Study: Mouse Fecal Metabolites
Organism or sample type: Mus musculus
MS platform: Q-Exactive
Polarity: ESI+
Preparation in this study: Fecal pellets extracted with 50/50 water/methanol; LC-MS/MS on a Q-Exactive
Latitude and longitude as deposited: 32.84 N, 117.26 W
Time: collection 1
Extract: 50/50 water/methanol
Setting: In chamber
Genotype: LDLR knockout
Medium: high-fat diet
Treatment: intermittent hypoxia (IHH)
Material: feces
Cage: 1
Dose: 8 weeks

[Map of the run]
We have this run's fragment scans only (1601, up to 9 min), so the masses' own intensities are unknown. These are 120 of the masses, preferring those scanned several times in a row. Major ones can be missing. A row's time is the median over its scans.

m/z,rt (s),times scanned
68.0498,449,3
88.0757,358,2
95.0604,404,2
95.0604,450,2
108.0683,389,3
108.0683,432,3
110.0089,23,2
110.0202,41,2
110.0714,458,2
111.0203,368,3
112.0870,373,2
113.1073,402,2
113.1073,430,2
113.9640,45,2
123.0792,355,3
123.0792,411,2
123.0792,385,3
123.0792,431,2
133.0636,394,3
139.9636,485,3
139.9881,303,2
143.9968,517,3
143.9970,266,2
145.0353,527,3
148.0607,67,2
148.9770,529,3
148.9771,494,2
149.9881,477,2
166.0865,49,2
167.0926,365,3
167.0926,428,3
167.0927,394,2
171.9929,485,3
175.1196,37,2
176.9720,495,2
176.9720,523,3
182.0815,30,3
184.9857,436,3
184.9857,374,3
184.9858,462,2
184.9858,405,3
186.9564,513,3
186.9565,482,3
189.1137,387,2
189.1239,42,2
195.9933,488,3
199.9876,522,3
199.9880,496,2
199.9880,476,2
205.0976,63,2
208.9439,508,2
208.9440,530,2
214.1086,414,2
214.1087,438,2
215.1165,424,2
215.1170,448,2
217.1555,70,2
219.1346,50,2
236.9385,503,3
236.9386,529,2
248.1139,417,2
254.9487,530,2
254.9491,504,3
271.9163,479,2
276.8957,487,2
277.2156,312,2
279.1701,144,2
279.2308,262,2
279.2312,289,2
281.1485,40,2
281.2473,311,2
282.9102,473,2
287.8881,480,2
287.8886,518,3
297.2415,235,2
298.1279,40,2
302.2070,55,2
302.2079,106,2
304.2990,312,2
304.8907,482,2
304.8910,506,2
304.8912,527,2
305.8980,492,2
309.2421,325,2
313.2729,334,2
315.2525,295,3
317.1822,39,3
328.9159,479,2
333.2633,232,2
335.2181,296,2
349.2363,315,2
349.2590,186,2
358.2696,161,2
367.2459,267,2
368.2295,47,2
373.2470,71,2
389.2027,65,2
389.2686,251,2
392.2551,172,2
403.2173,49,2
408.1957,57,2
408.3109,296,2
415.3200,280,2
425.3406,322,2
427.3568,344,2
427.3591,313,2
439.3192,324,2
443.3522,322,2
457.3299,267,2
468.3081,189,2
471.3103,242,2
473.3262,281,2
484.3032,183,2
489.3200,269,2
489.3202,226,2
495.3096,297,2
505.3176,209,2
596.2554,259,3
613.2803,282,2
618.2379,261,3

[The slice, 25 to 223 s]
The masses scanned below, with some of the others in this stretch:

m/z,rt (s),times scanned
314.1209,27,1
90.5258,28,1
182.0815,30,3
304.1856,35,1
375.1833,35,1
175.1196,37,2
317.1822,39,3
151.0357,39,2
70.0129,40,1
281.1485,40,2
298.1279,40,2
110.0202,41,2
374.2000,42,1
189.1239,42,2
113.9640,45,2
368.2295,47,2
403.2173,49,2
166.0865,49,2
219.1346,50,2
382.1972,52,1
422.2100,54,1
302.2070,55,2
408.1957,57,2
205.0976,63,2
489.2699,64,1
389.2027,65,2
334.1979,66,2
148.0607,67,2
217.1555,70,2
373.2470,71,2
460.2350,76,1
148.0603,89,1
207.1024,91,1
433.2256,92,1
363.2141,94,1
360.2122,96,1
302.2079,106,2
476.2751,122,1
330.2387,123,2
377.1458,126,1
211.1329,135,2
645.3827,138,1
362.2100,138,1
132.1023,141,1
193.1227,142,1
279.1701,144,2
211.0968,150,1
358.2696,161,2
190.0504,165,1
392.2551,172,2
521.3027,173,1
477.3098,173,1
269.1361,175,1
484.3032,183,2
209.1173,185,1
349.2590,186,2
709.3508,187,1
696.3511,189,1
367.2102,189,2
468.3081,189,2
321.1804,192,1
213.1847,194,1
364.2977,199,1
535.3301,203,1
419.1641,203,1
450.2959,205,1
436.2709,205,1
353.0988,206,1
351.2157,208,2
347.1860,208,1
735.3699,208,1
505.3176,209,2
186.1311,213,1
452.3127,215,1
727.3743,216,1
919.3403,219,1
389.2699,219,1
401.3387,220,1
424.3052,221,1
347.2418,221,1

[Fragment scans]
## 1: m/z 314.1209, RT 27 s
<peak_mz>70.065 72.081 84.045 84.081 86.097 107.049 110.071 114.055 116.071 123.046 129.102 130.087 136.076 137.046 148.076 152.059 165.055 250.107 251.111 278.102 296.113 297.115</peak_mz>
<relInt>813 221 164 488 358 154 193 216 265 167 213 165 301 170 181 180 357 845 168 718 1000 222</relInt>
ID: Tentative composition C14H20NO7+. (p = 0.54).
Peak formulas, by exact mass:
  70.065 = C4H8N+
  72.081 = C4H10N+
  84.045 = C4H6NO+
  84.081 = C5H10N+
  86.097 = C5H12N+
  107.049 = C7H7O+
  114.055 = C5H8NO2+
  116.071 = C5H10NO2+
  123.046 = C7H7O2+
  130.087 = C6H12NO2+
  136.076 = C8H10NO+
  137.046 = C4H9O5+
  148.076 = C9H10NO+
  165.055 = C9H9O3+
  250.107 = C13H16NO4+ (loss of CH2O2 + H2O)
  278.102 = C14H16NO5+ (loss of 2 H2O)
  296.113 = C14H18NO6+ (loss of H2O)

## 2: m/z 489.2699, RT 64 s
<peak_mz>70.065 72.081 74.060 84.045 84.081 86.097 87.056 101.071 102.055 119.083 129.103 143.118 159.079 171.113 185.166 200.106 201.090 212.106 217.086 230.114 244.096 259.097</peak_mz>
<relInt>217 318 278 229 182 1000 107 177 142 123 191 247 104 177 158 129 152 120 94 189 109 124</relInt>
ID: Low-mass fragments fit 102.055 C4H8NO2+, 101.071 C4H9N2O+, 87.056 C3H7N2O+, 86.097 C5H12N+, 84.081 C5H10N+, 84.045 C4H6NO+, 74.060 C3H8NO+, 72.081 C4H10N+, 70.065 C4H8N+.

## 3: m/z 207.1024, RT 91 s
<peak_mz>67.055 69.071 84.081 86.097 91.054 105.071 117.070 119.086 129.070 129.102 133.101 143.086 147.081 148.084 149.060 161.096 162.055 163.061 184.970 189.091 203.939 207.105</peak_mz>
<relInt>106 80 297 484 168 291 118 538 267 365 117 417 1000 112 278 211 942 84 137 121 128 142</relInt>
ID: Precursor loses H2O to 189.091, CH2O2 to 161.096, C2H4O2 to 147.081, CH2O2 + H2O to 143.086. Low-mass fragments fit 143.086 C11H11+, 133.101 C10H13+, 129.070 C10H9+, 119.086 C9H11+, 117.070 C9H9+, 105.071 C8H9+, 91.054 C7H7+, 86.097 C5H12N+, 84.081 C5H10N+, 69.071 C5H9+, 67.055 C5H7+.

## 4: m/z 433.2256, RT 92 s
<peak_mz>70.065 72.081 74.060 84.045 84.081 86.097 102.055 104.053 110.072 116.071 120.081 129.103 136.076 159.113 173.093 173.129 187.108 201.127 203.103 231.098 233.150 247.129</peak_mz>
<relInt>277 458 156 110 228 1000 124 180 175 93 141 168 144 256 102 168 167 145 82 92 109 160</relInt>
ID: Ion C18H33N4O8+, likely [M+H]+ of C18H32N4O8; structure open. This scan alone may not settle the call. (p = 0.77).
Peak formulas, by exact mass:
  70.065 = C4H8N+
  72.081 = C4H10N+
  74.060 = C3H8NO+
  84.045 = C4H6NO+
  84.081 = C5H10N+
  86.097 = C5H12N+
  102.055 = C4H8NO2+
  110.072 = C5H8N3+
  116.071 = C5H10NO2+
  120.081 = C8H10N+
  129.103 = C6H13N2O+
  136.076 = C8H10NO+
  159.113 = C7H15N2O2+
  173.093 = C7H13N2O3+
  173.129 = C8H17N2O2+
  187.108 = C8H15N2O3+
  201.127 = C14H17O+
  203.103 = C8H15N2O4+
  231.098 = C9H15N2O5+
  233.150 = C10H21N2O4+
  247.129 = C10H19N2O5+

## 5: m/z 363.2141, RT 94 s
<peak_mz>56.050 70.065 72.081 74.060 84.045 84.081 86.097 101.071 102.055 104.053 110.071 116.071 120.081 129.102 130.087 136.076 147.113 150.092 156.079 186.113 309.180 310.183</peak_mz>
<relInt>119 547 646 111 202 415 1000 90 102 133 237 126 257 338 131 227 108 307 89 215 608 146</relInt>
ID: Ion C16H31N2O7+, likely [M+H]+ of C16H30N2O7; structure open. This scan alone may not settle the call. (p = 0.84).
Peak formulas, by exact mass:
  56.050 = C3H6N+
  70.065 = C4H8N+
  72.081 = C4H10N+
  74.060 = C3H8NO+
  84.045 = C4H6NO+
  84.081 = C5H10N+
  86.097 = C5H12N+
  101.071 = C4H9N2O+
  102.055 = C4H8NO2+
  116.071 = C5H10NO2+
  120.081 = C8H10N+
  129.102 = C6H13N2O+
  130.087 = C6H12NO2+
  136.076 = C8H10NO+
  147.113 = C6H15N2O2+
  150.092 = C9H12NO+
  186.113 = C9H16NO3+
  309.180 = C16H25N2O4+ (loss of 3 H2O)

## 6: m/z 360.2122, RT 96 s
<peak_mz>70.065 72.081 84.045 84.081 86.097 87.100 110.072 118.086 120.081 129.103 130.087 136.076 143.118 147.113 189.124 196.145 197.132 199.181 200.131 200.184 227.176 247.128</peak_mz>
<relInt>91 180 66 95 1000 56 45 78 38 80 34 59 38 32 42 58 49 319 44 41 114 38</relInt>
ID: Ion C16H30N3O6+, likely [M+H]+ of C16H29N3O6; structure open. This scan alone may not settle the call. (p = 0.88).
Peak formulas, by exact mass:
  70.065 = C4H8N+
  72.081 = C4H10N+
  84.045 = C4H6NO+
  84.081 = C5H10N+
  86.097 = C5H12N+
  110.072 = C5H8N3+
  118.086 = C5H12NO2+
  129.103 = C6H13N2O+
  136.076 = C8H10NO+
  189.124 = C8H17N2O3+
  196.145 = C10H18N3O+
  197.132 = C15H17+
  199.181 = C11H23N2O+
  227.176 = C12H23N2O2+

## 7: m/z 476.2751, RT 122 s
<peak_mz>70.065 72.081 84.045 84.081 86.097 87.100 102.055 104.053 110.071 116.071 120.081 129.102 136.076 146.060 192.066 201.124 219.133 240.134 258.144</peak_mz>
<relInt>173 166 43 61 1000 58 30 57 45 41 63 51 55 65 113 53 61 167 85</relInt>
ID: Low-mass fragments fit 120.081 C8H10N+, 86.097 C5H12N+, 84.081 C5H10N+, 72.081 C4H10N+, 70.065 C4H8N+.

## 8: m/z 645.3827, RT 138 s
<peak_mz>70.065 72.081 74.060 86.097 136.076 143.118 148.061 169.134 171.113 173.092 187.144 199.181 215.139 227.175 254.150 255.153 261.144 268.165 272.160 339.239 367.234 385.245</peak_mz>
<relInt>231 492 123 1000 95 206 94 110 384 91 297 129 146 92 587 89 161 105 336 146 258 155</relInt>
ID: Ion C29H53N6O10+, likely [M+H]+ of C29H52N6O10; structure open. (p = 0.76).
Peak formulas, by exact mass:
  70.065 = C4H8N+
  72.081 = C4H10N+
  74.060 = C3H8NO+
  86.097 = C5H12N+
  136.076 = C8H10NO+
  143.118 = C7H15N2O+
  169.134 = C9H17N2O+
  171.113 = C8H15N2O2+
  173.092 = C7H13N2O3+
  187.144 = C9H19N2O2+
  199.181 = C11H23N2O+
  215.139 = C10H19N2O3+
  227.175 = C12H23N2O2+
  254.150 = C12H20N3O3+
  268.165 = C13H22N3O3+
  272.160 = C12H22N3O4+

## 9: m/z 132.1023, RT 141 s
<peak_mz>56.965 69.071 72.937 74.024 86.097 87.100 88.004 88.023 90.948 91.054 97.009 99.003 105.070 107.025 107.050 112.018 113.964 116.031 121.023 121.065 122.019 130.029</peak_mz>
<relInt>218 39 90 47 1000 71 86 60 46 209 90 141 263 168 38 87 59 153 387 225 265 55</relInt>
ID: Ion C6H14NO2+, likely [M+H]+ of C6H13NO2; structure open. Much of the strong signal is not assigned to this ion.

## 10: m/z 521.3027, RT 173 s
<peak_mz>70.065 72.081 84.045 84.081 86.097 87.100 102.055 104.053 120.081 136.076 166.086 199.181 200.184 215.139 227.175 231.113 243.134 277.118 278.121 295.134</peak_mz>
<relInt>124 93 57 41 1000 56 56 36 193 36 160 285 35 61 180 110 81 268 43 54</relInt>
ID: Low-mass fragments fit 120.081 C8H10N+, 102.055 C4H8NO2+, 86.097 C5H12N+, 84.045 C4H6NO+, 72.081 C4H10N+, 70.065 C4H8N+.

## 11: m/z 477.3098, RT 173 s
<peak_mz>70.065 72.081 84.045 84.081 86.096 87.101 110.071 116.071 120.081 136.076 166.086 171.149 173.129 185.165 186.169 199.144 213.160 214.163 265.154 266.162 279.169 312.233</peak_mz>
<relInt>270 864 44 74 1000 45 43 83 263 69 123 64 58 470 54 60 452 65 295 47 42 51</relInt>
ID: Ion C25H41N4O5+, likely [M+H]+ of C25H40N4O5; structure open. (p = 0.84). Class: Polypeptides. This scan alone may not settle the call.
Peak formulas, by exact mass:
  70.065 = C4H8N+
  72.081 = C4H10N+
  84.045 = C4H6NO+
  84.081 = C5H10N+
  86.096 = C5H12N+
  110.071 = C5H8N3+
  116.071 = C5H10NO2+
  120.081 = C8H10N+
  136.076 = C8H10NO+
  166.086 = C9H12NO2+
  171.149 = C9H19N2O+
  173.129 = C8H17N2O2+
  185.165 = C10H21N2O+
  199.144 = C10H19N2O2+
  213.160 = C11H21N2O2+
  265.154 = C14H21N2O3+
  312.233 = C21H30NO+

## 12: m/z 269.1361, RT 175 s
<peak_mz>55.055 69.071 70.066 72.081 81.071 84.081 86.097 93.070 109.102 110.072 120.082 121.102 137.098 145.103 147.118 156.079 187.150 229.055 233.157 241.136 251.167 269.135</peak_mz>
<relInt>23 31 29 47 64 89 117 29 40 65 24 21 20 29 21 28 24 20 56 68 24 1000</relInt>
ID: Low-mass fragments fit 120.082 C8H10N+, 109.102 C8H13+, 93.070 C7H9+, 86.097 C5H12N+, 84.081 C5H10N+, 81.071 C6H9+, 72.081 C4H10N+, 70.066 C4H8N+, 69.071 C5H9+, 55.055 C4H7+.

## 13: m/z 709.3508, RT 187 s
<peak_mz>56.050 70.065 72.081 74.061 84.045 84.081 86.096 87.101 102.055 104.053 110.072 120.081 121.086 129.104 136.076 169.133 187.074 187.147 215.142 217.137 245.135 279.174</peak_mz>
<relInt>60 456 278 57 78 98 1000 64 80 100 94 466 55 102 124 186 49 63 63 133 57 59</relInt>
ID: Tentative composition C34H58N2NaO8S2+. Another ion of the same compound would help confirm this. (p = 0.63).
Peak formulas, by exact mass:
  56.050 = C3H6N+
  70.065 = C4H8N+
  72.081 = C4H10N+
  74.061 = C3H8NO+
  84.045 = C4H6NO+
  84.081 = C5H10N+
  86.096 = C5H12N+
  102.055 = C4H8NO2+
  104.053 = C4H10NS+
  120.081 = C8H10N+
  136.076 = C8H10NO+
  169.133 = C9H17N2O+
  217.137 = C10H21N2OS+

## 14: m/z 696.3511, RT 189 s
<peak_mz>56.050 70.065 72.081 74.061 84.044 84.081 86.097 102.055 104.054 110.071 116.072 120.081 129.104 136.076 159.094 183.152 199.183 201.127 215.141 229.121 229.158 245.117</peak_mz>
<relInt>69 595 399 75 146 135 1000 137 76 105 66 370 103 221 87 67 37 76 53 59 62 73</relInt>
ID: Low-mass fragments fit 129.104 C6H13N2O+, 120.081 C8H10N+, 116.072 C5H10NO2+, 102.055 C4H8NO2+, 86.097 C5H12N+, 84.081 C5H10N+, 84.044 C4H6NO+, 74.061 C3H8NO+, 72.081 C4H10N+, 70.065 C4H8N+, 56.050 C3H6N+.

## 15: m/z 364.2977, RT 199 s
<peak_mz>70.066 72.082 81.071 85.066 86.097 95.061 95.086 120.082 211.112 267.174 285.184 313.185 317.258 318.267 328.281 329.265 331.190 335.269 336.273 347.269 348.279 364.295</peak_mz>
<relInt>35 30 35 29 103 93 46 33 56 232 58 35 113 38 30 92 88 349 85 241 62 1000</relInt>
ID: Tentative composition C21H38N3O2+. (p = 0.69).
Peak formulas, by exact mass:
  70.066 = C4H8N+
  72.082 = C4H10N+
  81.071 = C6H9+
  85.066 = C5H9O+
  86.097 = C5H12N+
  95.061 = C5H7N2+
  95.086 = C7H11+
  120.082 = C8H10N+
  317.258 = C20H33N2O+ (loss of CH5NO)
  335.269 = C20H35N2O2+ (loss of CH3N)
  347.269 = C21H35N2O2+ (loss of NH3)
  364.295 = C21H38N3O2+ precursor

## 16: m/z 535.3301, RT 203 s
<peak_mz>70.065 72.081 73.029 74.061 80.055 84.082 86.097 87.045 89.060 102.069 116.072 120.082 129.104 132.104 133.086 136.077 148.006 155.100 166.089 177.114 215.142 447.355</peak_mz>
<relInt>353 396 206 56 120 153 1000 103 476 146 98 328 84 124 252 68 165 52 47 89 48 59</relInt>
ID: Low-mass fragments fit 129.104 C6H13N2O+, 116.072 C5H10NO2+, 89.060 C4H9O2+, 87.045 C4H7O2+, 86.097 C5H12N+, 84.082 C5H10N+, 74.061 C3H8NO+, 73.029 C3H5O2+, 72.081 C4H10N+, 70.065 C4H8N+.

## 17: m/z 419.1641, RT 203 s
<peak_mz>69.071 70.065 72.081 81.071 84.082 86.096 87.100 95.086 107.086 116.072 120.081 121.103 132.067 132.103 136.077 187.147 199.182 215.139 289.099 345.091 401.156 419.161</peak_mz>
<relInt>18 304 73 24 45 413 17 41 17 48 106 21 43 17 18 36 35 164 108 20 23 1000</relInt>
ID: Tentative composition C19H28N2NaO5S+. Another ion of the same compound would help confirm this. (p = 0.52).
Peak formulas, by exact mass:
  69.071 = C5H9+
  70.065 = C4H8N+
  72.081 = C4H10N+
  81.071 = C6H9+
  84.082 = C5H10N+
  86.096 = C5H12N+
  95.086 = C7H11+
  107.086 = C8H11+
  116.072 = C5H10NO2+
  120.081 = C8H10N+
  121.103 = C9H13+
  132.067 = C5H10NO3+
  132.103 = C6H14NO2+
  136.077 = C8H10NO+
  199.182 = C11H23N2O+
  345.091 = C15H18N2NaO4S+ (loss of C4H10O)
  419.161 = C19H28N2NaO5S+ precursor

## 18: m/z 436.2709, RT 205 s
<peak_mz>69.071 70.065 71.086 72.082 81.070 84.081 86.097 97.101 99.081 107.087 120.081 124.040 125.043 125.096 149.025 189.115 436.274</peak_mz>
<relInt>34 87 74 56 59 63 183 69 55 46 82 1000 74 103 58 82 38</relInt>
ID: Formula candidates: C21H42NO6S+ 0.31; C24H38NO6+ 0.28. Low-mass fragments fit 120.081 C8H10N+, 97.101 C7H13+, 86.097 C5H12N+, 84.081 C5H10N+, 81.070 C6H9+, 72.082 C4H10N+, 71.086 C5H11+, 70.065 C4H8N+.

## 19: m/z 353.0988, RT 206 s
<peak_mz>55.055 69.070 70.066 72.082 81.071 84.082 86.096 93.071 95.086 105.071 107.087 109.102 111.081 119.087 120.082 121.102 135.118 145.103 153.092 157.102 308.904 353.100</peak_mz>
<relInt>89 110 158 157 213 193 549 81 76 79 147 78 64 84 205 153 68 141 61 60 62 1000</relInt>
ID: Formula candidates: C16H21N2O3S2+ 0.27; C15H17N2O8+ 0.11. Low-mass fragments fit 157.102 C12H13+, 135.118 C10H15+, 121.102 C9H13+, 119.087 C9H11+, 109.102 C8H13+, 107.087 C8H11+, 105.071 C8H9+, 95.086 C7H11+, 93.071 C7H9+, 86.096 C5H12N+, 84.082 C5H10N+, 81.071 C6H9+, 72.082 C4H10N+, 70.066 C4H8N+, 69.070 C5H9+, 55.055 C4H7+.

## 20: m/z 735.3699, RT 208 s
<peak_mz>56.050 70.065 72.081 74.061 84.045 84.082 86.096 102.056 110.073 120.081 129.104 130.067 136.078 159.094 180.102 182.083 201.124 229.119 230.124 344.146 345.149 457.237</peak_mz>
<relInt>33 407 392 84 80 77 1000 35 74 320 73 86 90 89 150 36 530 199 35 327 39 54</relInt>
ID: Low-mass fragments fit 120.081 C8H10N+, 86.096 C5H12N+, 84.082 C5H10N+, 84.045 C4H6NO+, 74.061 C3H8NO+, 72.081 C4H10N+, 70.065 C4H8N+.

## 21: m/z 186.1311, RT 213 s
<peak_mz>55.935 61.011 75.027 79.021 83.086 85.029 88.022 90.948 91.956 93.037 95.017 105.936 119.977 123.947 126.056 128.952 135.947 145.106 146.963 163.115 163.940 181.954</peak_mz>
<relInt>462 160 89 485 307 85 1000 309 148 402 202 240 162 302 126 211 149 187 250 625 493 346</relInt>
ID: Tentative composition C10H20NS+. Much of the strong signal is not assigned to this ion.

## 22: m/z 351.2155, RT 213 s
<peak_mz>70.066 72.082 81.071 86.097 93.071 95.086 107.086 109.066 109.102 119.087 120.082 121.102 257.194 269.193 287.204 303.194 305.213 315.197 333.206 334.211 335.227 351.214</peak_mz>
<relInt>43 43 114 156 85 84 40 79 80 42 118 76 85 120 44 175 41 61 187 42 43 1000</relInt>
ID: Precursor loses H2O to 333.206, 2 H2O to 315.197. Low-mass fragments fit 121.102 C9H13+, 119.087 C9H11+, 109.102 C8H13+, 109.066 C7H9O+, 107.086 C8H11+, 95.086 C7H11+, 93.071 C7H9+, 86.097 C5H12N+, 81.071 C6H9+, 72.082 C4H10N+, 70.066 C4H8N+.

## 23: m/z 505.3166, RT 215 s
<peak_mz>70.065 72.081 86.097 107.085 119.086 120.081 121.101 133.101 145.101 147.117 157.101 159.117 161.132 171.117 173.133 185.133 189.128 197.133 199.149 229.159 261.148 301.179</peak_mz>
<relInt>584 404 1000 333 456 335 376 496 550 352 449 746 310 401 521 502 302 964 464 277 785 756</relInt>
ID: Low-mass fragments fit 159.117 C12H15+, 147.117 C11H15+, 133.101 C10H13+, 121.101 C9H13+, 120.081 C8H10N+, 119.086 C9H11+, 86.097 C5H12N+, 72.081 C4H10N+, 70.065 C4H8N+.

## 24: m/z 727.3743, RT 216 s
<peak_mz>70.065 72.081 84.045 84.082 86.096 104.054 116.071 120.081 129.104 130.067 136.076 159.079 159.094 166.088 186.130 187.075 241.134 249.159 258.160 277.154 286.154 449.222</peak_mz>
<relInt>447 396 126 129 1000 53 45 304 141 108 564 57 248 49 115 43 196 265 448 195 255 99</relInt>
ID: Low-mass fragments fit 129.104 C6H13N2O+, 120.081 C8H10N+, 86.096 C5H12N+, 84.082 C5H10N+, 84.045 C4H6NO+, 72.081 C4H10N+, 70.065 C4H8N+.

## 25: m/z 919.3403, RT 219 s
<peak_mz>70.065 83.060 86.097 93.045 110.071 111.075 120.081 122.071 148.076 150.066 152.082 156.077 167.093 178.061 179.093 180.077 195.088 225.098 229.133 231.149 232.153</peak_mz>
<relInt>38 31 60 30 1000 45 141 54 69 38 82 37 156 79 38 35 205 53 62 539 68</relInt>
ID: Low-mass fragments fit 120.081 C8H10N+, 86.097 C5H12N+.

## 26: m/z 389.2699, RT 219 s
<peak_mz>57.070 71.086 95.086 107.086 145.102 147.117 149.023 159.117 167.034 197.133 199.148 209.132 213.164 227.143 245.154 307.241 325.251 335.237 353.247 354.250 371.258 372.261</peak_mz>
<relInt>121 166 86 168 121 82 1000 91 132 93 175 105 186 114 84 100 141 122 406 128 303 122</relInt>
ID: Ion formula C24H37O4+; adduct and structure open. Possibly formed in the source. (p = 1.00).
Peak formulas, by exact mass:
  57.070 = C4H9+
  71.086 = C5H11+
  95.086 = C7H11+
  107.086 = C8H11+
  145.102 = C11H13+
  147.117 = C11H15+
  149.023 = C8H5O3+
  159.117 = C12H15+
  167.034 = C8H7O4+
  197.133 = C15H17+
  199.148 = C15H19+
  209.132 = C16H17+
  213.164 = C16H21+
  227.143 = C16H19O+
  245.154 = C16H21O2+
  307.241 = C23H31+
  325.251 = C23H33O+ (loss of CH2O2 + H2O)
  335.237 = C24H31O+ (loss of 3 H2O)
  353.247 = C24H33O2+ (loss of 2 H2O)
  371.258 = C24H35O3+ (loss of H2O)

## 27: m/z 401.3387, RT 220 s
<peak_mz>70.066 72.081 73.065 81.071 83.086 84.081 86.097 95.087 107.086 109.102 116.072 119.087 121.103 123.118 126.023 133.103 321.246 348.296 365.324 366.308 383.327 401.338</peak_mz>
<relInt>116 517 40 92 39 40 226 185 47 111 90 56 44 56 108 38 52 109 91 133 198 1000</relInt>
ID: Formula candidates: C22H45N2O4+ 0.85. Top candidate: [M+H]+ of C22H44N2O4. Assuming C22H45N2O4+: peaks explained: 383.327 C22H43N2O3+, 123.118 C9H15+, 121.103 C9H13+, 119.087 C9H11+, 116.072 C5H10NO2+, 109.102 C8H13+, 107.086 C8H11+, 95.087 C7H11+, 86.097 C5H12N+, 84.081 C5H10N+, 83.086 C6H11+, 81.071 C6H9+, 73.065 C4H9O+, 72.081 C4H10N+, 70.066 C4H8N+. Precursor loses H2O to 383.327.

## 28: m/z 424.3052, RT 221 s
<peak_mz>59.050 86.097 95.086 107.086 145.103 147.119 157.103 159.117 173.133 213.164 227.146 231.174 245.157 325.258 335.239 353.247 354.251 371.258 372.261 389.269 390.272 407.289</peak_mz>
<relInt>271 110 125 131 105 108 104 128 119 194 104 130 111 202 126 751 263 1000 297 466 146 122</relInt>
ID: [M+NH4]+ of C24H38O5; probably 3-alpha-7-beta-12-keto, CC(CCC(=O)O)C1CCC2C3C(O)CC4CC(O)CCC4(C)C3CC(=O)C12C or a near isomer. (p = 0.84). Class: Steroids and steroid derivatives.
Peak formulas, by exact mass:
  59.050 = C3H7O+
  95.086 = C7H11+
  107.086 = C8H11+
  159.117 = C12H15+
  173.133 = C13H17+
  213.164 = C16H21+
  231.174 = C16H23O+
  335.239 = C24H31O+
  353.247 = C24H33O2+
  371.258 = C24H35O3+ (loss of 2 H2O + NH3)
  389.269 = C24H37O4+ (loss of H2O + NH3)
Possible structures for C24H38O5 [M+NH4]+ (probability):
  3-alpha-7-beta-12-keto, CC(CCC(=O)O)C1CCC2C3C(O)CC4CC(O)CCC4(C)C3CC(=O)C12C 0.46
  CC(CCC(=O)O)C1CCC2C3C(=O)C(O)C4CC(O)CCC4(C)C3CCC12C 0.05
  3alpha,12beta-Dihydroxy-11-oxo-5beta-cholan-24-oic Acid, CC(CCC(=O)O)C1CCC2C3CCC4CC(O)CCC4(C)C3C(=O)C(O)C12C 0.04
  CC(CCC(=O)O)C1CCC2C3OC(=O)CC4CC(O)CCC4(C)C3CCC12C 0.03
  CC(CCC(=O)O)C1CC(=O)C2C3CCC4CC(O)CCC4(C)C3CC(O)C12C 0.03
  other 0.39

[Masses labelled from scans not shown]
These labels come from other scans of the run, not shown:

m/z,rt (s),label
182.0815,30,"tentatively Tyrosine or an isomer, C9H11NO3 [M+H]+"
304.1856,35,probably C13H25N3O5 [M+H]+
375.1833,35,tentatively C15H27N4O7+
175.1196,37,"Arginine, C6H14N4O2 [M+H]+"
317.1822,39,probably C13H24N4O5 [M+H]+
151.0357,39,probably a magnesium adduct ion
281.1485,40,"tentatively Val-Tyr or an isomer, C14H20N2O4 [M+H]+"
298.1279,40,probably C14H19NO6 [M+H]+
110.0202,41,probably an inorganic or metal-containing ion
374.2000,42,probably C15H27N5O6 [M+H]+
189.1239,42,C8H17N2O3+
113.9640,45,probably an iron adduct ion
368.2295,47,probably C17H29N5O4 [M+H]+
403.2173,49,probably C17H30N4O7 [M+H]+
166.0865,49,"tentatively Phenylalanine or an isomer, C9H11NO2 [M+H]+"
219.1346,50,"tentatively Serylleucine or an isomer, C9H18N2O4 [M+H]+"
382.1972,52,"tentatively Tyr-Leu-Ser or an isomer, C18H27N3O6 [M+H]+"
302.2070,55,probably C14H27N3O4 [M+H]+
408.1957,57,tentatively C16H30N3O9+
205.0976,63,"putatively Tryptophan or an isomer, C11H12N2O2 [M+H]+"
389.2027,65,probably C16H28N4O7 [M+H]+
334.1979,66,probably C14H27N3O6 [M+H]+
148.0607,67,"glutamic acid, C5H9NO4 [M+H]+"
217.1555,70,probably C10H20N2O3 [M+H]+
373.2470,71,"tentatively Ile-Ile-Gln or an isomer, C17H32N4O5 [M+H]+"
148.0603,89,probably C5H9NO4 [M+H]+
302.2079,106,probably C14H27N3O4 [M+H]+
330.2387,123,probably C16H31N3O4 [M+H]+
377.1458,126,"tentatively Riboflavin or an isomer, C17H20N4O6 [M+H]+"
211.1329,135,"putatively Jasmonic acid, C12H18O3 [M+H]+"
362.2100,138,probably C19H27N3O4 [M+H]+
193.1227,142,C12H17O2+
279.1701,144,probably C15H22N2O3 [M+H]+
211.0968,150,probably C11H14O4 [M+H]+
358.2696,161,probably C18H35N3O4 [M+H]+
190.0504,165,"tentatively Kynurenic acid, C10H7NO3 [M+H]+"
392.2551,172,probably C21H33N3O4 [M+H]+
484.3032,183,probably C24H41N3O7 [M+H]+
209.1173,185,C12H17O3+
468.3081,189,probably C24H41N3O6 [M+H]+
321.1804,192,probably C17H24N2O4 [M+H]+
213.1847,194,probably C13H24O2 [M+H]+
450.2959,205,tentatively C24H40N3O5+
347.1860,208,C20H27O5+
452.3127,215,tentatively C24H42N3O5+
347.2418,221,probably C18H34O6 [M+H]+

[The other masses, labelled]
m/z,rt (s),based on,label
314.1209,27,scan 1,tentatively C14H20NO7+
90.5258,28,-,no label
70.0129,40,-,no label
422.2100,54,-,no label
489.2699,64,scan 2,no label
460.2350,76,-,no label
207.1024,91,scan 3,no label
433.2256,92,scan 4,probably C18H32N4O8 [M+H]+
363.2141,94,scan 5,probably C16H30N2O7 [M+H]+
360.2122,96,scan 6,probably C16H29N3O6 [M+H]+
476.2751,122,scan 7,no label
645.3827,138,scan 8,probably C29H52N6O10 [M+H]+
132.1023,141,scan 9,probably C6H13NO2 [M+H]+ (the spectrum may be mixed)
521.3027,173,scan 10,no label
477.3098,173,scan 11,probably C25H40N4O5 [M+H]+
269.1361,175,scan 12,no label
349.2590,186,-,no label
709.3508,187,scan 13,tentatively C34H58N2NaO8S2+
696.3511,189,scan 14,no label
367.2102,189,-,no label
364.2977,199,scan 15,tentatively C21H38N3O2+
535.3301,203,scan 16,no label
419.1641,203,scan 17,tentatively C19H28N2NaO5S+
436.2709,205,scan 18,no label
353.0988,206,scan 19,no label
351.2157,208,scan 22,no label
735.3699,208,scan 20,no label
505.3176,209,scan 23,no label
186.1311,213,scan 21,tentatively C10H20NS+ (the spectrum may be mixed)
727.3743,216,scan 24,no label
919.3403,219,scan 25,no label
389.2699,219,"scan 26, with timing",probably [M+H-H2O]+ of the molecule that gives 424.3052 (likely 3-alpha-7-beta-12-keto or an isomer)
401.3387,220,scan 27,no label
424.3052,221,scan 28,"likely 3-alpha-7-beta-12-keto or an isomer, C24H38O5 [M+NH4]+"

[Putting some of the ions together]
- At 221 s, 2 masses probably come from one molecule, likely 3-alpha-7-beta-12-keto or an isomer (C24H38O5): 424.3052 [M+NH4]+ and 389.2699 [M+H-H2O]+.